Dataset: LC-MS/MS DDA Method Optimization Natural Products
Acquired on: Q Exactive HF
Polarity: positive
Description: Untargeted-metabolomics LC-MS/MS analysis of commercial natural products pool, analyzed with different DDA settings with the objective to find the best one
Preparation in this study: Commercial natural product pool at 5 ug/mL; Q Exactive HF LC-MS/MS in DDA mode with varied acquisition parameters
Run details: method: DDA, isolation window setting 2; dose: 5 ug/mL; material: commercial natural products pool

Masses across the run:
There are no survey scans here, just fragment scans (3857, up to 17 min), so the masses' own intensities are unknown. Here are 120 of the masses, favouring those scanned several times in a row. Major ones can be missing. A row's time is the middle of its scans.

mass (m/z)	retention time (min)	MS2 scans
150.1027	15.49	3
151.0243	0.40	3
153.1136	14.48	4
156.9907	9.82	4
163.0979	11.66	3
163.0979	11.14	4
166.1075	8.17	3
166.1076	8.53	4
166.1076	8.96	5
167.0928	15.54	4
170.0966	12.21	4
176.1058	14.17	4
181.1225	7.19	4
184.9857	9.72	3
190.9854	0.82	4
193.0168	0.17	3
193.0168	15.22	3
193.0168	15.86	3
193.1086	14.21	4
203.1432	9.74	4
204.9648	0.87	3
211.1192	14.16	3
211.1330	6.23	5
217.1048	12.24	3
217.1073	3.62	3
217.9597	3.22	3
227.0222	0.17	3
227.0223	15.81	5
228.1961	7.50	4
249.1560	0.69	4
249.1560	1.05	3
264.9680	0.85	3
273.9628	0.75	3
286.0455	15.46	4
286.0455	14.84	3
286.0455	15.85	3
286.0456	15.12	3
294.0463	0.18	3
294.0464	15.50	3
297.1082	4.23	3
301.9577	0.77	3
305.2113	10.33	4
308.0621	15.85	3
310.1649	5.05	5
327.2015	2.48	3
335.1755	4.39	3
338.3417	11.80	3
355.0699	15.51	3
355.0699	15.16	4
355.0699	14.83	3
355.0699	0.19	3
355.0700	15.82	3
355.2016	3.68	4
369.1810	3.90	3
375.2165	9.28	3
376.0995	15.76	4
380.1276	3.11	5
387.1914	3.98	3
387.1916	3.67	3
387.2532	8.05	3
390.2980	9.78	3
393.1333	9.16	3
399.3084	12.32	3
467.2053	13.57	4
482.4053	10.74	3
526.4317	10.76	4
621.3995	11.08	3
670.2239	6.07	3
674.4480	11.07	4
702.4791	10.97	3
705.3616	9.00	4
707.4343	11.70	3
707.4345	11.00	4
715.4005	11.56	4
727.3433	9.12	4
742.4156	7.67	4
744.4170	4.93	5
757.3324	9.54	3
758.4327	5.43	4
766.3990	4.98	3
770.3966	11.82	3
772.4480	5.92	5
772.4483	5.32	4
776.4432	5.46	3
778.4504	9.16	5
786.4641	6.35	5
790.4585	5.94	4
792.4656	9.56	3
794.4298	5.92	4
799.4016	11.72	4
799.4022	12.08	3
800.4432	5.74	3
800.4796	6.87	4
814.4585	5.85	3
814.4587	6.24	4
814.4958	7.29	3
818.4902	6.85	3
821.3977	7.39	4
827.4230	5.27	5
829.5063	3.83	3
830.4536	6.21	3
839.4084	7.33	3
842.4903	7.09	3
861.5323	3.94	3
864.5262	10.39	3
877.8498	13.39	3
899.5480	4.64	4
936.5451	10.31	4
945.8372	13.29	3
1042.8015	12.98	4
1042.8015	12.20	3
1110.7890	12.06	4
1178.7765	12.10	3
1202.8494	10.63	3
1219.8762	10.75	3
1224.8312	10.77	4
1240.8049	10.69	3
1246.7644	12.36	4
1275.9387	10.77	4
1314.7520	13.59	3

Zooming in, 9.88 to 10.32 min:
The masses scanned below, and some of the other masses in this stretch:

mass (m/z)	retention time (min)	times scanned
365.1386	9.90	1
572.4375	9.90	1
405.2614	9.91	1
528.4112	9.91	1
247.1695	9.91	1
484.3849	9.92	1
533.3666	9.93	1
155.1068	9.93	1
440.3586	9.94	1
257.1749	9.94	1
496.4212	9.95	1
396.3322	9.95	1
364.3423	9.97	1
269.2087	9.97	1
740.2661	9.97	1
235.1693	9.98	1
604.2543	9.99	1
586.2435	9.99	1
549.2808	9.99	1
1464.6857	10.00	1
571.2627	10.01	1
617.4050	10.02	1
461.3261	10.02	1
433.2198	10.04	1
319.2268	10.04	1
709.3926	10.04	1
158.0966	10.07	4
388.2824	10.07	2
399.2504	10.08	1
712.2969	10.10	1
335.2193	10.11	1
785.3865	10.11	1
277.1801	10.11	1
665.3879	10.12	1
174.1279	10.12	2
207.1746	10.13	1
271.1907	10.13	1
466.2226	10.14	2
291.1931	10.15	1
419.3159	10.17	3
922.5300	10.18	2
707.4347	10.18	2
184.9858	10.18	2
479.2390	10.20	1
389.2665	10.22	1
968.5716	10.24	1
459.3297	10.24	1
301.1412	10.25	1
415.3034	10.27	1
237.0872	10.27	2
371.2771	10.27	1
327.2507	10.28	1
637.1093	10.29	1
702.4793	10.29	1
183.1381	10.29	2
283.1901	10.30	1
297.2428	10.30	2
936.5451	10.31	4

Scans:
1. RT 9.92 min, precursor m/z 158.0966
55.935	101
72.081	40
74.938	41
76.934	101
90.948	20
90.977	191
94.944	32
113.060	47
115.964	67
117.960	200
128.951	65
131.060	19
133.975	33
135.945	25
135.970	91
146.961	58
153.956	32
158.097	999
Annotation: Tentative composition C11H12N+. Possibly formed in the source.

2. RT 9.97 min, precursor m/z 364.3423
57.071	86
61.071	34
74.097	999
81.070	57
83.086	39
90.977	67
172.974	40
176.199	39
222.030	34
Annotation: Low-mass fragments fit 81.070 C6H9+, 74.097 C4H12N+.

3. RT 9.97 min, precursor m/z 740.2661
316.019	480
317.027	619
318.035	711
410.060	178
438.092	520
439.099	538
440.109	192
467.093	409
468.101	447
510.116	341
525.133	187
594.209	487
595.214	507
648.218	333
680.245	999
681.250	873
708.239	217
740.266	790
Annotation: Losses from the precursor: C2H4O2 to 680.245, C6H10O4 to 594.209.

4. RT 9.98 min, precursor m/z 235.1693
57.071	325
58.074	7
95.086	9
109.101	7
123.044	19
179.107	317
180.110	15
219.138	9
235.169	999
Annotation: Losses from the precursor: C4H8 to 179.107. Tentatively 3,5-Ditert-butyl-4-hydroxybenzaldehyde, CC(C)(C)c1cc(C=O)cc(C(C)(C)C)c1O (C15H22O2, [M+H]+). Confidence 0.59.
Possible structures for C15H22O2 [M+H]+ (probability):
  3,5-Ditert-butyl-4-hydroxybenzaldehyde, CC(C)(C)c1cc(C=O)cc(C(C)(C)C)c1O 59%
  3,5-Di-tert-butylsalicylaldehyde, CC(C)(C)c1cc(C=O)c(O)c(C(C)(C)C)c1 6%
  not listed 35%

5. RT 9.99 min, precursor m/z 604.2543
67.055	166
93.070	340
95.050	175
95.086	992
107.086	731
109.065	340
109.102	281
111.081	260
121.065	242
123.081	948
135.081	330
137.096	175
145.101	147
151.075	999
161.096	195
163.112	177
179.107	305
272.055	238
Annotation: Tentative composition C34H38NO9+. Confidence 0.59.
Possible structures for C34H41NO11 [M+H-2H2O]+ (probability):
  Demethyl-desacetyl-rifamycin S, CC1=CC=CC(C)C(O)C(C)C(O)C(C)C(O)C(C)C(O)C=COC2(C)Oc3c(C)c(O)c4c(c3C2=O)C(=O)C=C(NC1=O)C4=O 10%
  not listed 90%

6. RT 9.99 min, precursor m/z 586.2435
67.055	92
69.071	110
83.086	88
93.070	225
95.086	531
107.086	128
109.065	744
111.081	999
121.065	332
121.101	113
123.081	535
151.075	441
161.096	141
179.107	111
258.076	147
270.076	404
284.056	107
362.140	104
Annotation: Low-mass fragments fit 123.081 C8H11O+, 121.065 C8H9O+, 111.081 C7H11O+, 109.065 C7H9O+, 95.086 C7H11+. Ranked ion formulas (unconfirmed): C34H36NO8+ 0.69. The first would be C34H35NO8 as [M+H]+.

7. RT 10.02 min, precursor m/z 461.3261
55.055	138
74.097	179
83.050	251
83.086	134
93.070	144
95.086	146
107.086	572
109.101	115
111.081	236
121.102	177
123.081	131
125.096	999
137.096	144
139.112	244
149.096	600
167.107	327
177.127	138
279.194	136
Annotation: Tentative composition C28H45O5+. Confidence 0.78.

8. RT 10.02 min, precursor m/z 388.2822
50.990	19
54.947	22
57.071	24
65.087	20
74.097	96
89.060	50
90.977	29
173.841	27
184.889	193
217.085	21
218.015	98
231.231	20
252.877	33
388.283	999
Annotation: Low-mass fragments fit 89.060 C4H9O2+, 74.097 C4H12N+. Possible markers: 89.060 (polyethylene glycol unit).

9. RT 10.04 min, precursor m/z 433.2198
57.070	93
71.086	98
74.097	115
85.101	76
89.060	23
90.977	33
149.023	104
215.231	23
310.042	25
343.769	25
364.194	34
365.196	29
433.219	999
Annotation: Tentative composition C22H34NaO7+. A better scan would help confirm this. Confidence 0.81.

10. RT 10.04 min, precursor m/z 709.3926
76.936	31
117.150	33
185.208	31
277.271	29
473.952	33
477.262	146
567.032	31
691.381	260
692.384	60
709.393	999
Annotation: Tentative composition C39H58NaO10+. A better scan would help confirm this. Confidence 0.80.

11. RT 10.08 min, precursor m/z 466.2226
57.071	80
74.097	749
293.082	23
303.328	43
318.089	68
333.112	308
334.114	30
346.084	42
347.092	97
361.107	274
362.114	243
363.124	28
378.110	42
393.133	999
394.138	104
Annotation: Ion C27H32NO6+, likely [M+H]+ of C27H31NO6; structure open. Confidence 0.89.

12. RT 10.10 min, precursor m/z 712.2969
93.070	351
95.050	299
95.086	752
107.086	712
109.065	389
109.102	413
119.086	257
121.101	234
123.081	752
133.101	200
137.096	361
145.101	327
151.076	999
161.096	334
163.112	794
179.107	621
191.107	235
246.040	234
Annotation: Tentative composition C37H46NO13+. Confidence 0.68.
Possible structures for C37H45NO13 [M+H]+ (probability):
  3-hydroxyrifamycin S, COC1C=COC2(C)Oc3c(C)c(O)c4c(c3C2=O)C(=O)C(=O)C(=C4O)NC(=O)C(C)=CC=CC(C)C(O)C(C)C(O)C(C)C(OC(C)=O)C1C 10%
  not listed 90%

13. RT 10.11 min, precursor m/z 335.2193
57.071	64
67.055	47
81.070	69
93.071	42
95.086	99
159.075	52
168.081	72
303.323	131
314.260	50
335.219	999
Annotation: Tentative composition C18H32NaO4+. This spectrum alone may not be enough to confirm it. Confidence 0.70.

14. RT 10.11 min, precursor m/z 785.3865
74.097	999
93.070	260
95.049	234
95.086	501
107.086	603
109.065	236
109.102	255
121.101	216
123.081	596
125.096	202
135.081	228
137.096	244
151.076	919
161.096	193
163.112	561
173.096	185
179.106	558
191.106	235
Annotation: [M+H]+ of C41H56N2O13; a weak lead is COC1C=COC2(C)Oc3c(C)c(O)c4c(O)c(c(CN(C)CCO)c(O)c4c3C2=O)NC(=O)C(C)=CC=CC(C)C(O)C(C)C(O)C(C)C(OC(C)=O)C1C or something close to it. Confidence 0.51.

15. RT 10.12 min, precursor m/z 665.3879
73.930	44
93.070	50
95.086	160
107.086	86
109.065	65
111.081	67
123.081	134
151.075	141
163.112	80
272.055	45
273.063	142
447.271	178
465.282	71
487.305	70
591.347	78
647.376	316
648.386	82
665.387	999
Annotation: [M+Na]+ of C34H58O11; a weak lead is 3-O-Demethylmonensin B, CC1CC(C)C(O)(CO)OC1C1CC(C)C(C2(C)CCC(C3(C)CCC4(CC(O)C(C)C(C(C)C(O)C(C)C(=O)O)O4)O3)O2)O1 or something close to it. A better scan would help confirm this. Confidence 0.50.
Possible structures for C34H58O11 [M+Na]+ (probability):
  3-O-Demethylmonensin B, CC1CC(C)C(O)(CO)OC1C1CC(C)C(C2(C)CCC(C3(C)CCC4(CC(O)C(C)C(C(C)C(O)C(C)C(=O)O)O4)O3)O2)O1 25%
  not listed 75%

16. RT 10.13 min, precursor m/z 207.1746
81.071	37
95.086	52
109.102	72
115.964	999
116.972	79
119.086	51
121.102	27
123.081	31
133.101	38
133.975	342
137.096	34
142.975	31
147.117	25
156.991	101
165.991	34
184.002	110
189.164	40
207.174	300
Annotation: Ion C14H23O+, likely [M+H]+ of C14H22O; structure open. Much of the strong signal is not assigned to this ion.

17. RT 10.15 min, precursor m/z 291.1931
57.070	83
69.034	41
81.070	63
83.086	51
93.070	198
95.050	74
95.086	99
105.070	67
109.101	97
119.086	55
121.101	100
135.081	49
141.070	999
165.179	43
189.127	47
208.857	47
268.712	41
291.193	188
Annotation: Tentative composition C16H28NaO3+.

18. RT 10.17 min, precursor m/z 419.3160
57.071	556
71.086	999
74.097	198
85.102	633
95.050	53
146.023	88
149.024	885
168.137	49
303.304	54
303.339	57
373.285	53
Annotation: Ion C26H43O4+, likely [M+H]+ of C26H42O4; structure open. Confidence 0.96. Likely class: Benzene and substituted derivatives.

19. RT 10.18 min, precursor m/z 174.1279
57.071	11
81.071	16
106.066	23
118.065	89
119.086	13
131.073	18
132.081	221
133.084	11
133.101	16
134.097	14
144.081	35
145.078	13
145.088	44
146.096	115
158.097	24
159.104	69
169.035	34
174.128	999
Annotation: Losses from the precursor: C2H4 to 146.096, C3H6 to 132.081, C4H8 to 118.065, C5H8 to 106.066. Likely 2,2,4-Trimethyl-1,2-dihydroquinoline, CC1=CC(C)(C)Nc2ccccc21 or a close isomer (C12H15N, [M+H]+). Confidence 0.71. Likely class: Quinolines and derivatives.
Possible structures for C12H15N [M+H]+ (probability):
  2,2,4-Trimethyl-1,2-dihydroquinoline, CC1=CC(C)(C)Nc2ccccc21 46%
  not listed 54%

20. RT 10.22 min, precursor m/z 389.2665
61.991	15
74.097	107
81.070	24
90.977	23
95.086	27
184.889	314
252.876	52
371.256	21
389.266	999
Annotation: Low-mass fragments fit 95.086 C7H11+, 81.070 C6H9+.

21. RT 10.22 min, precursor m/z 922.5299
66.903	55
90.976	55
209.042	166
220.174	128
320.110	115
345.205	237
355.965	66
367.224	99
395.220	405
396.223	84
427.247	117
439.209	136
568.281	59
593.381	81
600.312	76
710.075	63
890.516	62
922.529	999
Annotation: Ion C50H77NNaO13+, likely [M+Na]+ of C50H77NO13; structure open. Confidence 0.93.
Possible structures for C50H77NO13 [M+Na]+ (probability):
  COC1CC2CCC(C)C(O)(O2)C(=O)C(=O)N2CCCCC2C(=O)OC(C(C)CC2CCC(O)C(OC)C2)CC(=O)C(C)C=C(C)C(O)C(O)C(=O)C(C)CC(C)C=CC=CC=C1C 18%
  COC1CC(CC(C)C2CC(=O)C(C)C=C(C)C(O)C(OC)C(=O)C(C)CC(C)C=CC=CC=C(C)C(O)CC3CCC(C)C(O)(O3)C(=O)C(=O)N3CCCCC3C(=O)O2)CCC1O 12%
  COC1CC2CCC(C)C(O)(O2)C(=O)C(=O)N2CCCCC2C(=O)OC(C(C)CC2CCC(O)C(O)C2)CC(=O)C(C)=CC(C)C(O)C(OC)C(=O)C(C)CC(C)C=CC=CC=C1C 6%
  COC1CC2CCC(C)C(O)(O2)C(=O)C(=O)N2CCCCC2C(=O)OC(C(C)CC2CCC(O)C(OC)C2)CC(=O)C=CC(C)C(O)C(OC)C(=O)C(C)CC(C)C=CC=CC=C1C 4%
  COC1CC2CCC(C)C(O)(O2)C(=O)C(=O)N2CCCCC2C(=O)OC(C(C)CC2CCC(O)C(OC)C2)CC(=O)C(C)=CC(C)C(O)C(OC)C(=O)CCC(C)C=CC=CC=C1C 4%
  not listed 56%

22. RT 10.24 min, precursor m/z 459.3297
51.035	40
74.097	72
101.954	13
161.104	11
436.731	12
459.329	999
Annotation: Ion formula C23H48NaO7+; adduct and structure open. This ion alone may not settle the call.

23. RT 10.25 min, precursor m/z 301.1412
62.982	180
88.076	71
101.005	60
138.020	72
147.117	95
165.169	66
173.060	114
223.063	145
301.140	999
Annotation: Tentative composition C16H22NaO4+. A better scan would help confirm this.

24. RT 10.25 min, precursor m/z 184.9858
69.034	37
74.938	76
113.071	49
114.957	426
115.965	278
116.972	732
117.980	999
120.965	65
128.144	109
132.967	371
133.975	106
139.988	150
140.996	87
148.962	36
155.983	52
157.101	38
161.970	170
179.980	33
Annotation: Reads as inorganic or metal-containing ion. Confidence 0.80.

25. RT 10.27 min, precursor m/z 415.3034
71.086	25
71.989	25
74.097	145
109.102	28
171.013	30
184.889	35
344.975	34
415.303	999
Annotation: Low-mass fragments fit 109.102 C8H13+, 74.097 C4H12N+, 71.086 C5H11+.

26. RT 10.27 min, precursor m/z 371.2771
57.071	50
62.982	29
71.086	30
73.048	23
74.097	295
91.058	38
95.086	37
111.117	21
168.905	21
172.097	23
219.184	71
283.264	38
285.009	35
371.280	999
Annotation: Low-mass fragments fit 111.117 C8H15+, 95.086 C7H11+, 74.097 C4H12N+.

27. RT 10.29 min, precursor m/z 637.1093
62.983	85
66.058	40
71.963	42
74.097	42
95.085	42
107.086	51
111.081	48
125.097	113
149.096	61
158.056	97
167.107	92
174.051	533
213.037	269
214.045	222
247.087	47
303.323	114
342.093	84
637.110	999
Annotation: Low-mass fragments fit 167.107 C10H15O2+, 149.096 C10H13O+, 111.081 C7H11O+, 107.086 C8H11+, 95.085 C7H11+.

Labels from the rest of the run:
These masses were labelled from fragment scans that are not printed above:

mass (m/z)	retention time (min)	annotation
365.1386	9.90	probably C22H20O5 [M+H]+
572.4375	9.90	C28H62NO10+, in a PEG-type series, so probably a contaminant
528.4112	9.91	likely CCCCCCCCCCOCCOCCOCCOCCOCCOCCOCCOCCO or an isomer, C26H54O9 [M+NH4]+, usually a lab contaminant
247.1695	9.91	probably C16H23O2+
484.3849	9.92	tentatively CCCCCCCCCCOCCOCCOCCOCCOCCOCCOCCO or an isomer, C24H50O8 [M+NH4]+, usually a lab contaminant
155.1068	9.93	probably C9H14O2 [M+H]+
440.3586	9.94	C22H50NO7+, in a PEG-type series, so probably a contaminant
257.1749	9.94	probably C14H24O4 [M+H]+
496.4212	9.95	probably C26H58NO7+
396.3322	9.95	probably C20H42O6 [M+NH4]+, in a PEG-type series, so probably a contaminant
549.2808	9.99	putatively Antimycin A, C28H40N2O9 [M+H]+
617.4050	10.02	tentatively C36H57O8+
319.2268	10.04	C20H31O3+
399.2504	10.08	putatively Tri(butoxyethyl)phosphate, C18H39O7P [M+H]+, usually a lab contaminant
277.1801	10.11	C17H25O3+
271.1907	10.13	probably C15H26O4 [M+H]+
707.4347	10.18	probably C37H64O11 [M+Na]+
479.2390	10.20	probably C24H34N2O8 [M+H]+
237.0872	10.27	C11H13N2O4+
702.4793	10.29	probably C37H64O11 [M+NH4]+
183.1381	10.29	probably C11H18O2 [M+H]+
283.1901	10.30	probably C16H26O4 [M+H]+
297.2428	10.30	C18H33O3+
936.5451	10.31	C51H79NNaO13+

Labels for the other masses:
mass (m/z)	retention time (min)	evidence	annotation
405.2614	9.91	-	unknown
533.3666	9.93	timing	probably [M+Na]+ of the molecule that gives 528.4112 (likely CCCCCCCCCCOCCOCCOCCOCCOCCOCCOCCOCCO or an isomer), usually a lab contaminant
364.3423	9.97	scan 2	unknown
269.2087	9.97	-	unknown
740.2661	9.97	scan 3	unknown
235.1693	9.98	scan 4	tentatively 3,5-Ditert-butyl-4-hydroxybenzaldehyde, C15H22O2 [M+H]+, usually a lab contaminant
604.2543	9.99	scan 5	tentatively C34H38NO9+
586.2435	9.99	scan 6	unknown
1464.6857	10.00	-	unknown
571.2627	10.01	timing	probably [M+Na]+ of the molecule that gives 549.2808 (putatively Antimycin A)
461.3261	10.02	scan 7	tentatively C28H45O5+
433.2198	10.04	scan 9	tentatively C22H34NaO7+
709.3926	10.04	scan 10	tentatively C39H58NaO10+
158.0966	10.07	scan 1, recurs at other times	tentatively C11H12N+ (perhaps background, or a peak's tail)
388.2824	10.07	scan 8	unknown
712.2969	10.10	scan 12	tentatively C37H46NO13+
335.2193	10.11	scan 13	tentatively C18H32NaO4+
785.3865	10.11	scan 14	tentatively COC1C=COC2(C)Oc3c(C)c(O)c4c(O)c(c(CN(C)CCO)c(O)c4c3C2=O)NC(=O)C(C)=CC=CC(C)C(O)C(C)C(O)C(C)C(OC(C)=O)C1C or an isomer, C41H56N2O13 [M+H]+
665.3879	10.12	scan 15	tentatively 3-O-Demethylmonensin B or an isomer, C34H58O11 [M+Na]+
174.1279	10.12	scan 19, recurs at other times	likely 2,2,4-Trimethyl-1,2-dihydroquinoline or an isomer, C12H15N [M+H]+, usually a lab contaminant (perhaps background, or a peak's tail)
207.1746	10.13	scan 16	probably C14H22O [M+H]+ (the spectrum may be mixed)
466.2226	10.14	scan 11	probably C27H31NO6 [M+H]+
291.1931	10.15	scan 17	tentatively C16H28NaO3+
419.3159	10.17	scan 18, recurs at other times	probably C26H42O4 [M+H]+ (perhaps background, or a peak's tail)
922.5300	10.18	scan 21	probably C50H77NO13 [M+Na]+
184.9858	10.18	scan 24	probably an inorganic or metal-containing ion
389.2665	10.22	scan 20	unknown
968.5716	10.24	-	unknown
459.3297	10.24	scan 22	probably C23H48NaO7+
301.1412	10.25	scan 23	tentatively C16H22NaO4+
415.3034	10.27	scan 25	unknown
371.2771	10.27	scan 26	unknown
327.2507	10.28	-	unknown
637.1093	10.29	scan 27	unknown

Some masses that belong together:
- At 9.91 min, 2 masses probably come from one molecule, likely CCCCCCCCCCOCCOCCOCCOCCOCCOCCOCCOCCO or an isomer (C26H54O9), usually a lab contaminant: 528.4112 [M+NH4]+ and 533.3666 [M+Na]+.
- At 9.99 min, 2 masses probably come from one molecule, putatively Antimycin A (C28H40N2O9): 549.2808 [M+H]+ and 571.2627 [M+Na]+.